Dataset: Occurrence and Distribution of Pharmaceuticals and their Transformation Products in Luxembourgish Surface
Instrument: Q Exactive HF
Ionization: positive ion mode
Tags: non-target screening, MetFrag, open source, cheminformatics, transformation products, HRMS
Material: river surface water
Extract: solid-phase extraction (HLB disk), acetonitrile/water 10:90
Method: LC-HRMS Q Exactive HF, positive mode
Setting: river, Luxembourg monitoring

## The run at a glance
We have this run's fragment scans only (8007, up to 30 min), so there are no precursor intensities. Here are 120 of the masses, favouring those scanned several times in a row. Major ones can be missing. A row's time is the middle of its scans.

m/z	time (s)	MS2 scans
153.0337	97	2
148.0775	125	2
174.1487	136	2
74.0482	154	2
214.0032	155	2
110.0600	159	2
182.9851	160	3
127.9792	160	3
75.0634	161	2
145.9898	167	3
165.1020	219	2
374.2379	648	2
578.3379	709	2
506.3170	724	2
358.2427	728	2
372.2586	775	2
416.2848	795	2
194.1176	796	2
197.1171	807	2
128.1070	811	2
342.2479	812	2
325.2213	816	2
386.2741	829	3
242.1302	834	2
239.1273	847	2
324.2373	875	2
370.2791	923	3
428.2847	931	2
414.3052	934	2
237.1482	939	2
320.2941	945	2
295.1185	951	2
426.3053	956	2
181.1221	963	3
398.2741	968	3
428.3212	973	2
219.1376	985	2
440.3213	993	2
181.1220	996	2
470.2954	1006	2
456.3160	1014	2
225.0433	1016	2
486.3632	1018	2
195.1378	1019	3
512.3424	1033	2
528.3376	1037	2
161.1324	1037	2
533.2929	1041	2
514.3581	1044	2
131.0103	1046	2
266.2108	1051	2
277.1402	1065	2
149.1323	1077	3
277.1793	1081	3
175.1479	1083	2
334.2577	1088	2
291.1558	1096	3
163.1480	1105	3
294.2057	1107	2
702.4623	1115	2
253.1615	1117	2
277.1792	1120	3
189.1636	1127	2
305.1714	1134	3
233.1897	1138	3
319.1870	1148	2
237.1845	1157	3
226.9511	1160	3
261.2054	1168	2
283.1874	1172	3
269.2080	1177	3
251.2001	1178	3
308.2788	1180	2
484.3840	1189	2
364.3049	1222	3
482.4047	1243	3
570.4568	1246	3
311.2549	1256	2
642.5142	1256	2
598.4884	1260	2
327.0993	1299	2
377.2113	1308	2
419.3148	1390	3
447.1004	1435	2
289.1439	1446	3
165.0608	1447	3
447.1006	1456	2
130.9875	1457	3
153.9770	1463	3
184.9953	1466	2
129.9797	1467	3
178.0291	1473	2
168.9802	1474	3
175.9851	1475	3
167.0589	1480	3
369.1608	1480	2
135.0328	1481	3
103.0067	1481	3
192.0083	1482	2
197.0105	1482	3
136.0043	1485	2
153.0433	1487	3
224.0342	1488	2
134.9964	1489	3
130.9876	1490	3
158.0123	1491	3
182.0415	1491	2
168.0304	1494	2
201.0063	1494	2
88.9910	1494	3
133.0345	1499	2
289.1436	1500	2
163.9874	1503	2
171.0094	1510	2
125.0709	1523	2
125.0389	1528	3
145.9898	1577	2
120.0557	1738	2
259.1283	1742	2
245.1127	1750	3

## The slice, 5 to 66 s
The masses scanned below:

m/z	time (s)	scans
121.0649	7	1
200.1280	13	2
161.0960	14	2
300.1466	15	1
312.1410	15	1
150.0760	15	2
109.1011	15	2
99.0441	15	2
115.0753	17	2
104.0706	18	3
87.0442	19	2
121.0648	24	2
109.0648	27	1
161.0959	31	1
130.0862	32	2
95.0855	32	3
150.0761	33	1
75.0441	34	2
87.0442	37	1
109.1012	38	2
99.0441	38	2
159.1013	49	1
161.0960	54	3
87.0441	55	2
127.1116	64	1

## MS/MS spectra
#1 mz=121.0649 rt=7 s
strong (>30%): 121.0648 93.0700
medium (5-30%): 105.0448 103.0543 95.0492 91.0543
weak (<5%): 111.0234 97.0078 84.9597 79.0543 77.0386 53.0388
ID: Ion formula C8H9O+; adduct and structure open. Confidence 1.00.
Peaks:
  m/z 53.0388 C4H5+
  m/z 77.0386 C6H5+
  m/z 79.0543 C6H7+
  m/z 91.0543 C7H7+
  m/z 93.0700 C7H9+
  m/z 95.0492 C6H7O+
  m/z 103.0543 C8H7+
  m/z 121.0648 C8H9O+ (precursor)

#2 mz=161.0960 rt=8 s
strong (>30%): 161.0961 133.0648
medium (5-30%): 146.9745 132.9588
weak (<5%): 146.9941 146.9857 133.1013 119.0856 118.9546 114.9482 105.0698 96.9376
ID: Ion formula C11H13O+; adduct and structure open. Confidence 1.00.
Peaks:
  m/z 105.0698 C8H9+
  m/z 119.0856 C9H11+
  m/z 133.0648 C9H9O+
  m/z 133.1013 C10H13+
  m/z 161.0961 C11H13O+ (precursor)

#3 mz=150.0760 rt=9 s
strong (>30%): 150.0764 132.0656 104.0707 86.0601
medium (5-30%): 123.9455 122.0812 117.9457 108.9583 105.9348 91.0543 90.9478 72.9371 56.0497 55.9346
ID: C5H12NO4+; most likely C5H11NO4 as [M+H]+. No structure assigned. Confidence 0.99.
Peaks:
  m/z 56.0497 C3H6N+
  m/z 86.0601 C4H8NO+
  m/z 104.0707 C4H10NO2+
  m/z 122.0812 C4H12NO3+
  m/z 132.0656 C5H10NO3+
  m/z 150.0764 C5H12NO4+ (precursor)
Structure candidates for C5H11NO4 [M+H]+, most likely first:
  N-[1,3-dihydroxy-2-(hydroxymethyl)propan-2-yl]formamide, O=CNC(CO)(CO)CO (0.24)
  N-(2,3,4-trihydroxybutyl)formamide, O=CNCC(O)C(O)CO (0.06)
  something else (0.70)

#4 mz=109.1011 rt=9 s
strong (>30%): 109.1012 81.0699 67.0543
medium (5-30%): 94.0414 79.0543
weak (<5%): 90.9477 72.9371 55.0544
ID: Ion formula C8H13+; adduct and structure open. Confidence 1.00.
Peaks:
  m/z 55.0544 C4H7+
  m/z 67.0543 C5H7+
  m/z 79.0543 C6H7+
  m/z 81.0699 C6H9+
  m/z 109.1012 C8H13+ (precursor)

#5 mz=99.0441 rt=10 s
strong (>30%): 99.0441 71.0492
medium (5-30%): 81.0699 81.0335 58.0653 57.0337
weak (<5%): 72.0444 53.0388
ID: Ion formula C5H7O2+; adduct and structure open. Confidence 1.00.
Peaks:
  m/z 53.0388 C4H5+
  m/z 57.0337 C3H5O+
  m/z 71.0492 C4H7O+
  m/z 81.0335 C5H5O+
  m/z 99.0441 C5H7O2+ (precursor)

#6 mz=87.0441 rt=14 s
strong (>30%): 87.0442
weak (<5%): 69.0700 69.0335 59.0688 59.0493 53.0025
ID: C4H7O2+; most likely C4H6O2 as [M+H]+. No structure assigned. Confidence 1.00.
Peaks:
  m/z 53.0025 C3HO+
  m/z 59.0493 C3H7O+
  m/z 69.0335 C4H5O+
  m/z 87.0442 C4H7O2+ (precursor)
Structure candidates for C4H6O2 [M+H]+, most likely first:
  gamma-Butyrolactone, O=C1CCCO1 (0.10)
  Methacrylic acid, C=C(C)C(=O)O (0.08)
  something else (0.82)

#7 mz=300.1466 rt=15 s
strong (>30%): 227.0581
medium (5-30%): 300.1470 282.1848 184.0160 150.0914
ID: [M+H]+ of C14H22ClN3O2: Metoclopramide, CCN(CC)CCNC(=O)c1cc(Cl)c(N)cc1OC. Confidence 0.96. Likely class: Benzene and substituted derivatives.
Peaks:
  m/z 150.0914 C9H12NO+
  m/z 184.0160 C8H7ClNO2+
  m/z 227.0581 C10H12ClN2O2+
  m/z 300.1470 C14H23ClN3O2+ (precursor)
Structure candidates for C14H22ClN3O2 [M+H]+, most likely first:
  Metoclopramide, CCN(CC)CCNC(=O)c1cc(Cl)c(N)cc1OC (0.96)
  something else (0.04)

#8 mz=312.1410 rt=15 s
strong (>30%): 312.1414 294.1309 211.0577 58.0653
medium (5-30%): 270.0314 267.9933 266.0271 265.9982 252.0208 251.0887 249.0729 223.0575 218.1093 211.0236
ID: C19H22NOS+; most likely C19H21NOS as [M+H]+. No structure assigned. Confidence 0.99.
Peaks:
  m/z 58.0653 C3H8N+
  m/z 211.0577 C14H11S+
  m/z 218.1093 C17H14+•
  m/z 223.0575 C15H11S+
  m/z 249.0729 C17H13S+
  m/z 251.0887 C17H15S+
  m/z 294.1309 C19H20NS+
  m/z 312.1414 C19H22NOS+ (precursor)

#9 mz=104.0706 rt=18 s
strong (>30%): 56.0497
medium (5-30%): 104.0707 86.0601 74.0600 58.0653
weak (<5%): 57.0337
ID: Ion formula C4H10NO2+; adduct and structure open. Confidence 1.00.
Peaks:
  m/z 56.0497 C3H6N+
  m/z 57.0337 C3H5O+
  m/z 58.0653 C3H8N+
  m/z 74.0600 C3H8NO+
  m/z 86.0601 C4H8NO+
  m/z 104.0707 C4H10NO2+ (precursor)

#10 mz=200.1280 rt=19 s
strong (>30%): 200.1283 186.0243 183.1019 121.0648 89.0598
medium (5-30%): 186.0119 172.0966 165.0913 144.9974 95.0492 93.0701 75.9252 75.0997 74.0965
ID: Ion formula C10H18NO3+; adduct and structure open. Confidence 0.99. Likely class: Phenol ethers.
Peaks:
  m/z 89.0598 C4H9O2+
  m/z 93.0701 C7H9+
  m/z 95.0492 C6H7O+
  m/z 121.0648 C8H9O+
  m/z 165.0913 C10H13O2+
  m/z 172.0966 C8H14NO3+
  m/z 183.1019 C10H15O3+
  m/z 200.1283 C10H18NO3+ (precursor)

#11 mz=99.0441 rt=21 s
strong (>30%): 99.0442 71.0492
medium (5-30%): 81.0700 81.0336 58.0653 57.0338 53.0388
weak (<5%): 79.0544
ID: Ion formula C5H7O2+; adduct and structure open. Confidence 1.00.
Peaks:
  m/z 53.0388 C4H5+
  m/z 57.0338 C3H5O+
  m/z 71.0492 C4H7O+
  m/z 81.0336 C5H5O+
  m/z 99.0442 C5H7O2+ (precursor)

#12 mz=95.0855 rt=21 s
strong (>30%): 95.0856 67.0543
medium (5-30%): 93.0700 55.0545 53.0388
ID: Ion formula C7H11+; adduct and structure open. Confidence 1.00.
Peaks:
  m/z 53.0388 C4H5+
  m/z 55.0545 C4H7+
  m/z 67.0543 C5H7+
  m/z 95.0856 C7H11+ (precursor)

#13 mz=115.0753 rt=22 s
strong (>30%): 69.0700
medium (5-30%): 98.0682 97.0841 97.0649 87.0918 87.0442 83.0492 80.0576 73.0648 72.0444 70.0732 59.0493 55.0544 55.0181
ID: C6H11O2+; most likely C6H10O2 as [M+H]+. No structure assigned. Confidence 0.98.
Peaks:
  m/z 55.0181 C3H3O+
  m/z 55.0544 C4H7+
  m/z 59.0493 C3H7O+
  m/z 69.0700 C5H9+
  m/z 73.0648 C4H9O+
  m/z 83.0492 C5H7O+
  m/z 87.0442 C4H7O2+
  m/z 97.0649 C6H9O+
Structure candidates for C6H10O2 [M+H]+, most likely first:
  Caprolactone, O=C1CCCCCO1 (0.26)
  3-hexenoic acid, CCC=CCC(=O)O (0.09)
  5-Hexanolide, CC1CCCC(=O)O1 (0.04)
  4-Methyl-2-pentenoic acid, CC(C)C=CC(=O)O (0.04)
  something else (0.57)

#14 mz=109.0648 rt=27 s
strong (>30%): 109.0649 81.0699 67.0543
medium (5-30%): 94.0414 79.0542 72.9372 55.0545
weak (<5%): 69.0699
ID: Ion formula C7H9O+; adduct and structure open. Confidence 1.00.
Peaks:
  m/z 55.0545 C4H7+
  m/z 67.0543 C5H7+
  m/z 79.0542 C6H7+
  m/z 81.0699 C6H9+
  m/z 94.0414 C6H6O+•
  m/z 109.0649 C7H9O+ (precursor)

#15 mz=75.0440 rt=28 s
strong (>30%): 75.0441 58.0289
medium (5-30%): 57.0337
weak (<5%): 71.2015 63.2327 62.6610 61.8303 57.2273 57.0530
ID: C3H7O2+; most likely C3H6O2 as [M+H]+. No structure assigned.

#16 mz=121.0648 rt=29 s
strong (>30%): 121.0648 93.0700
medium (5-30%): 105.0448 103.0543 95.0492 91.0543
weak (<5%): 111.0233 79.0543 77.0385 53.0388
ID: Ion formula C8H9O+; adduct and structure open. Confidence 1.00.
Peaks:
  m/z 53.0388 C4H5+
  m/z 77.0385 C6H5+
  m/z 79.0543 C6H7+
  m/z 91.0543 C7H7+
  m/z 93.0700 C7H9+
  m/z 95.0492 C6H7O+
  m/z 103.0543 C8H7+
  m/z 121.0648 C8H9O+ (precursor)

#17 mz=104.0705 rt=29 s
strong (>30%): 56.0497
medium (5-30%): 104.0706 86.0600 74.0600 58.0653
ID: Ion formula C4H10NO2+; adduct and structure open. Confidence 1.00.
Peaks:
  m/z 56.0497 C3H6N+
  m/z 58.0653 C3H8N+
  m/z 74.0600 C3H8NO+
  m/z 86.0600 C4H8NO+
  m/z 104.0706 C4H10NO2+ (precursor)

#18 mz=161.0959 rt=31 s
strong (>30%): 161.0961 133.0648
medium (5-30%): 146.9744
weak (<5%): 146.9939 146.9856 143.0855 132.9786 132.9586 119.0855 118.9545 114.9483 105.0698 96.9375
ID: Ion formula C11H13O+; adduct and structure open. Confidence 1.00.
Peaks:
  m/z 105.0698 C8H9+
  m/z 119.0855 C9H11+
  m/z 133.0648 C9H9O+
  m/z 143.0855 C11H11+
  m/z 161.0961 C11H13O+ (precursor)

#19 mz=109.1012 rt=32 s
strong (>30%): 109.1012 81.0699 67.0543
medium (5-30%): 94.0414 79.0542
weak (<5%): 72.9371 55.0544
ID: Ion formula C8H13+; adduct and structure open. Confidence 1.00.
Peaks:
  m/z 55.0544 C4H7+
  m/z 67.0543 C5H7+
  m/z 79.0542 C6H7+
  m/z 81.0699 C6H9+
  m/z 109.1012 C8H13+ (precursor)

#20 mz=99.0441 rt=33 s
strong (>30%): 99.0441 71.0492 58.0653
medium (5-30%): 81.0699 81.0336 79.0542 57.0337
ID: Ion formula C5H7O2+; adduct and structure open. Confidence 1.00.
Peaks:
  m/z 57.0337 C3H5O+
  m/z 71.0492 C4H7O+
  m/z 81.0336 C5H5O+
  m/z 99.0441 C5H7O2+ (precursor)

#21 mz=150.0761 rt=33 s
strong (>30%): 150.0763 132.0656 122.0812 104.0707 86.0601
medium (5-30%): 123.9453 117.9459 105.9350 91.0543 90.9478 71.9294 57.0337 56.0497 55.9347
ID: C5H12NO4+; most likely C5H11NO4 as [M+H]+. No structure assigned. Confidence 0.98.
Peaks:
  m/z 56.0497 C3H6N+
  m/z 57.0337 C3H5O+
  m/z 86.0601 C4H8NO+
  m/z 104.0707 C4H10NO2+
  m/z 122.0812 C4H12NO3+
  m/z 132.0656 C5H10NO3+
  m/z 150.0763 C5H12NO4+ (precursor)
Structure candidates for C5H11NO4 [M+H]+, most likely first:
  N-[1,3-dihydroxy-2-(hydroxymethyl)propan-2-yl]formamide, O=CNC(CO)(CO)CO (0.24)
  N-(2,3,4-trihydroxybutyl)formamide, O=CNCC(O)C(O)CO (0.06)
  something else (0.70)

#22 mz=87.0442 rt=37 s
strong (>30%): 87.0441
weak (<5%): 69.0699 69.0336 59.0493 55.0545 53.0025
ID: C4H7O2+; most likely C4H6O2 as [M+H]+. No structure assigned. Confidence 0.94.
Peaks:
  m/z 53.0025 C3HO+
  m/z 59.0493 C3H7O+
  m/z 69.0336 C4H5O+
  m/z 87.0441 C4H7O2+ (precursor)
Structure candidates for C4H6O2 [M+H]+, most likely first:
  gamma-Butyrolactone, O=C1CCCO1 (0.16)
  CC(=O)C(C)=O (0.07)
  Crotonic acid, CC=CC(=O)O (0.06)
  something else (0.71)

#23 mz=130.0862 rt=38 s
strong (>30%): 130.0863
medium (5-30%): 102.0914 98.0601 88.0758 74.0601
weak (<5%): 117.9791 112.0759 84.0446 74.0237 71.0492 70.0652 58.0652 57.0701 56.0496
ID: Ion formula C6H12NO2+; adduct and structure open. Confidence 1.00.
Peaks:
  m/z 56.0496 C3H6N+
  m/z 57.0701 C4H9+
  m/z 58.0652 C3H8N+
  m/z 70.0652 C4H8N+
  m/z 71.0492 C4H7O+
  m/z 74.0237 C2H4NO2+
  m/z 74.0601 C3H8NO+
  m/z 84.0446 C4H6NO+
  m/z 88.0758 C4H10NO+
  m/z 98.0601 C5H8NO+
  m/z 102.0914 C5H12NO+
  m/z 112.0759 C6H10NO+
  m/z 130.0863 C6H12NO2+ (precursor)

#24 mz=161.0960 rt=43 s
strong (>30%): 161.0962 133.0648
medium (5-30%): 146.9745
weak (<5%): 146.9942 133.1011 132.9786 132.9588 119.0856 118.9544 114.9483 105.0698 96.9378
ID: Ion formula C11H13O+; adduct and structure open. Confidence 1.00.
Peaks:
  m/z 105.0698 C8H9+
  m/z 119.0856 C9H11+
  m/z 133.0648 C9H9O+
  m/z 133.1011 C10H13+
  m/z 161.0962 C11H13O+ (precursor)

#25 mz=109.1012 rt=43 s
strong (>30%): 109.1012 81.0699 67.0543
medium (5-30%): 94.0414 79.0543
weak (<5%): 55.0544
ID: Ion formula C8H13+; adduct and structure open. Confidence 1.00.
Peaks:
  m/z 55.0544 C4H7+
  m/z 67.0543 C5H7+
  m/z 79.0543 C6H7+
  m/z 81.0699 C6H9+
  m/z 109.1012 C8H13+ (precursor)

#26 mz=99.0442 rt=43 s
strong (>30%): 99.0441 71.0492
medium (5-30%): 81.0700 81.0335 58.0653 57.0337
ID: Ion formula C5H7O2+; adduct and structure open. Confidence 1.00.
Peaks:
  m/z 57.0337 C3H5O+
  m/z 71.0492 C4H7O+
  m/z 81.0335 C5H5O+
  m/z 99.0441 C5H7O2+ (precursor)

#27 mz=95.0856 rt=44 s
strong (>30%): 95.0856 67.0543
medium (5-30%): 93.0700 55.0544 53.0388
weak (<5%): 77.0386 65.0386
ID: Ion formula C7H11+; adduct and structure open. Confidence 1.00.
Peaks:
  m/z 53.0388 C4H5+
  m/z 55.0544 C4H7+
  m/z 65.0386 C5H5+
  m/z 67.0543 C5H7+
  m/z 95.0856 C7H11+ (precursor)
Structure candidates for C7H12O [M+H-H2O]+, most likely first:
  2E,4Z-Heptadien-1-ol, CCC=CC=CCO (0.11)
  something else (0.89)

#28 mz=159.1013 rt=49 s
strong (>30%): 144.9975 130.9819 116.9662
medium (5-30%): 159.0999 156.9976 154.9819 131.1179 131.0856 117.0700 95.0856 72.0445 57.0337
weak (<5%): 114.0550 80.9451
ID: Ion formula probably C8H15O3+. Another ion of the same compound would help confirm this.

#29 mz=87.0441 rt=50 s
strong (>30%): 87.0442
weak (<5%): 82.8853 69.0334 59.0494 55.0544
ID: C4H7O2+; most likely C4H6O2 as [M+H]+. No structure assigned. Confidence 0.92.
Peaks:
  m/z 59.0494 C3H7O+
  m/z 69.0334 C4H5O+
  m/z 87.0442 C4H7O2+ (precursor)

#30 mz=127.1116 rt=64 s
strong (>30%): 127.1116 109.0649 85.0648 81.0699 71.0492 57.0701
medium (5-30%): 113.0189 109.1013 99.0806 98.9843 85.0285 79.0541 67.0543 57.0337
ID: C8H15O+; most likely C8H14O as [M+H]+. No structure assigned. Confidence 0.92.
Peaks:
  m/z 57.0337 C3H5O+
  m/z 57.0701 C4H9+
  m/z 67.0543 C5H7+
  m/z 71.0492 C4H7O+
  m/z 79.0541 C6H7+
  m/z 81.0699 C6H9+
  m/z 85.0648 C5H9O+
  m/z 99.0806 C6H11O+
  m/z 109.1013 C8H13+
  m/z 127.1116 C8H15O+ (precursor)

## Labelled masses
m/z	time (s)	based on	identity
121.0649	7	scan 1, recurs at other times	C8H9O+ (perhaps background, or a peak's tail)
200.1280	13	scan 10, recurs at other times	C10H18NO3+ (perhaps background, or a peak's tail)
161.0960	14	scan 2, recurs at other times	C11H13O+ (perhaps background, or a peak's tail)
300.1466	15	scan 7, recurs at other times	Metoclopramide, C14H22ClN3O2 [M+H]+ (perhaps background, or a peak's tail)
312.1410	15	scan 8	probably C19H21NOS [M+H]+
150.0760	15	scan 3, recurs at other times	probably C5H11NO4 [M+H]+ (perhaps background, or a peak's tail)
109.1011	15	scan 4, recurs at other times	C8H13+ (perhaps background, or a peak's tail)
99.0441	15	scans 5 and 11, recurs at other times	C5H7O2+ (perhaps background, or a peak's tail)
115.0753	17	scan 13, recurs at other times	probably C6H10O2 [M+H]+ (perhaps background, or a peak's tail)
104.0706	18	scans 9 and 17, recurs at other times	C4H10NO2+ (perhaps background, or a peak's tail)
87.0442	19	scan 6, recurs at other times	probably C4H6O2 [M+H]+ (perhaps background, or a peak's tail)
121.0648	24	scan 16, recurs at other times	C8H9O+ (perhaps background, or a peak's tail)
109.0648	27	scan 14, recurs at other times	C7H9O+ (perhaps background, or a peak's tail)
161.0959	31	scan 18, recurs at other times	C11H13O+ (perhaps background, or a peak's tail)
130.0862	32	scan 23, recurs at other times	C6H12NO2+ (perhaps background, or a peak's tail)
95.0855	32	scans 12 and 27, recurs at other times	C7H11+ (perhaps background, or a peak's tail)
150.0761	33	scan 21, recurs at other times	probably C5H11NO4 [M+H]+ (perhaps background, or a peak's tail)
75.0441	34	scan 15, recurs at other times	probably C3H6O2 [M+H]+ (perhaps background, or a peak's tail)
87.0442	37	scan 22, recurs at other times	probably C4H6O2 [M+H]+ (perhaps background, or a peak's tail)
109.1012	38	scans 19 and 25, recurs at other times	C8H13+ (perhaps background, or a peak's tail)
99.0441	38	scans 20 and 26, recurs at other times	C5H7O2+ (perhaps background, or a peak's tail)
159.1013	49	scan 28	tentatively C8H15O3+
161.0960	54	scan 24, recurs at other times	C11H13O+ (perhaps background, or a peak's tail)
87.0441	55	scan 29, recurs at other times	probably C4H6O2 [M+H]+ (perhaps background, or a peak's tail)
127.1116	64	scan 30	probably C8H14O [M+H]+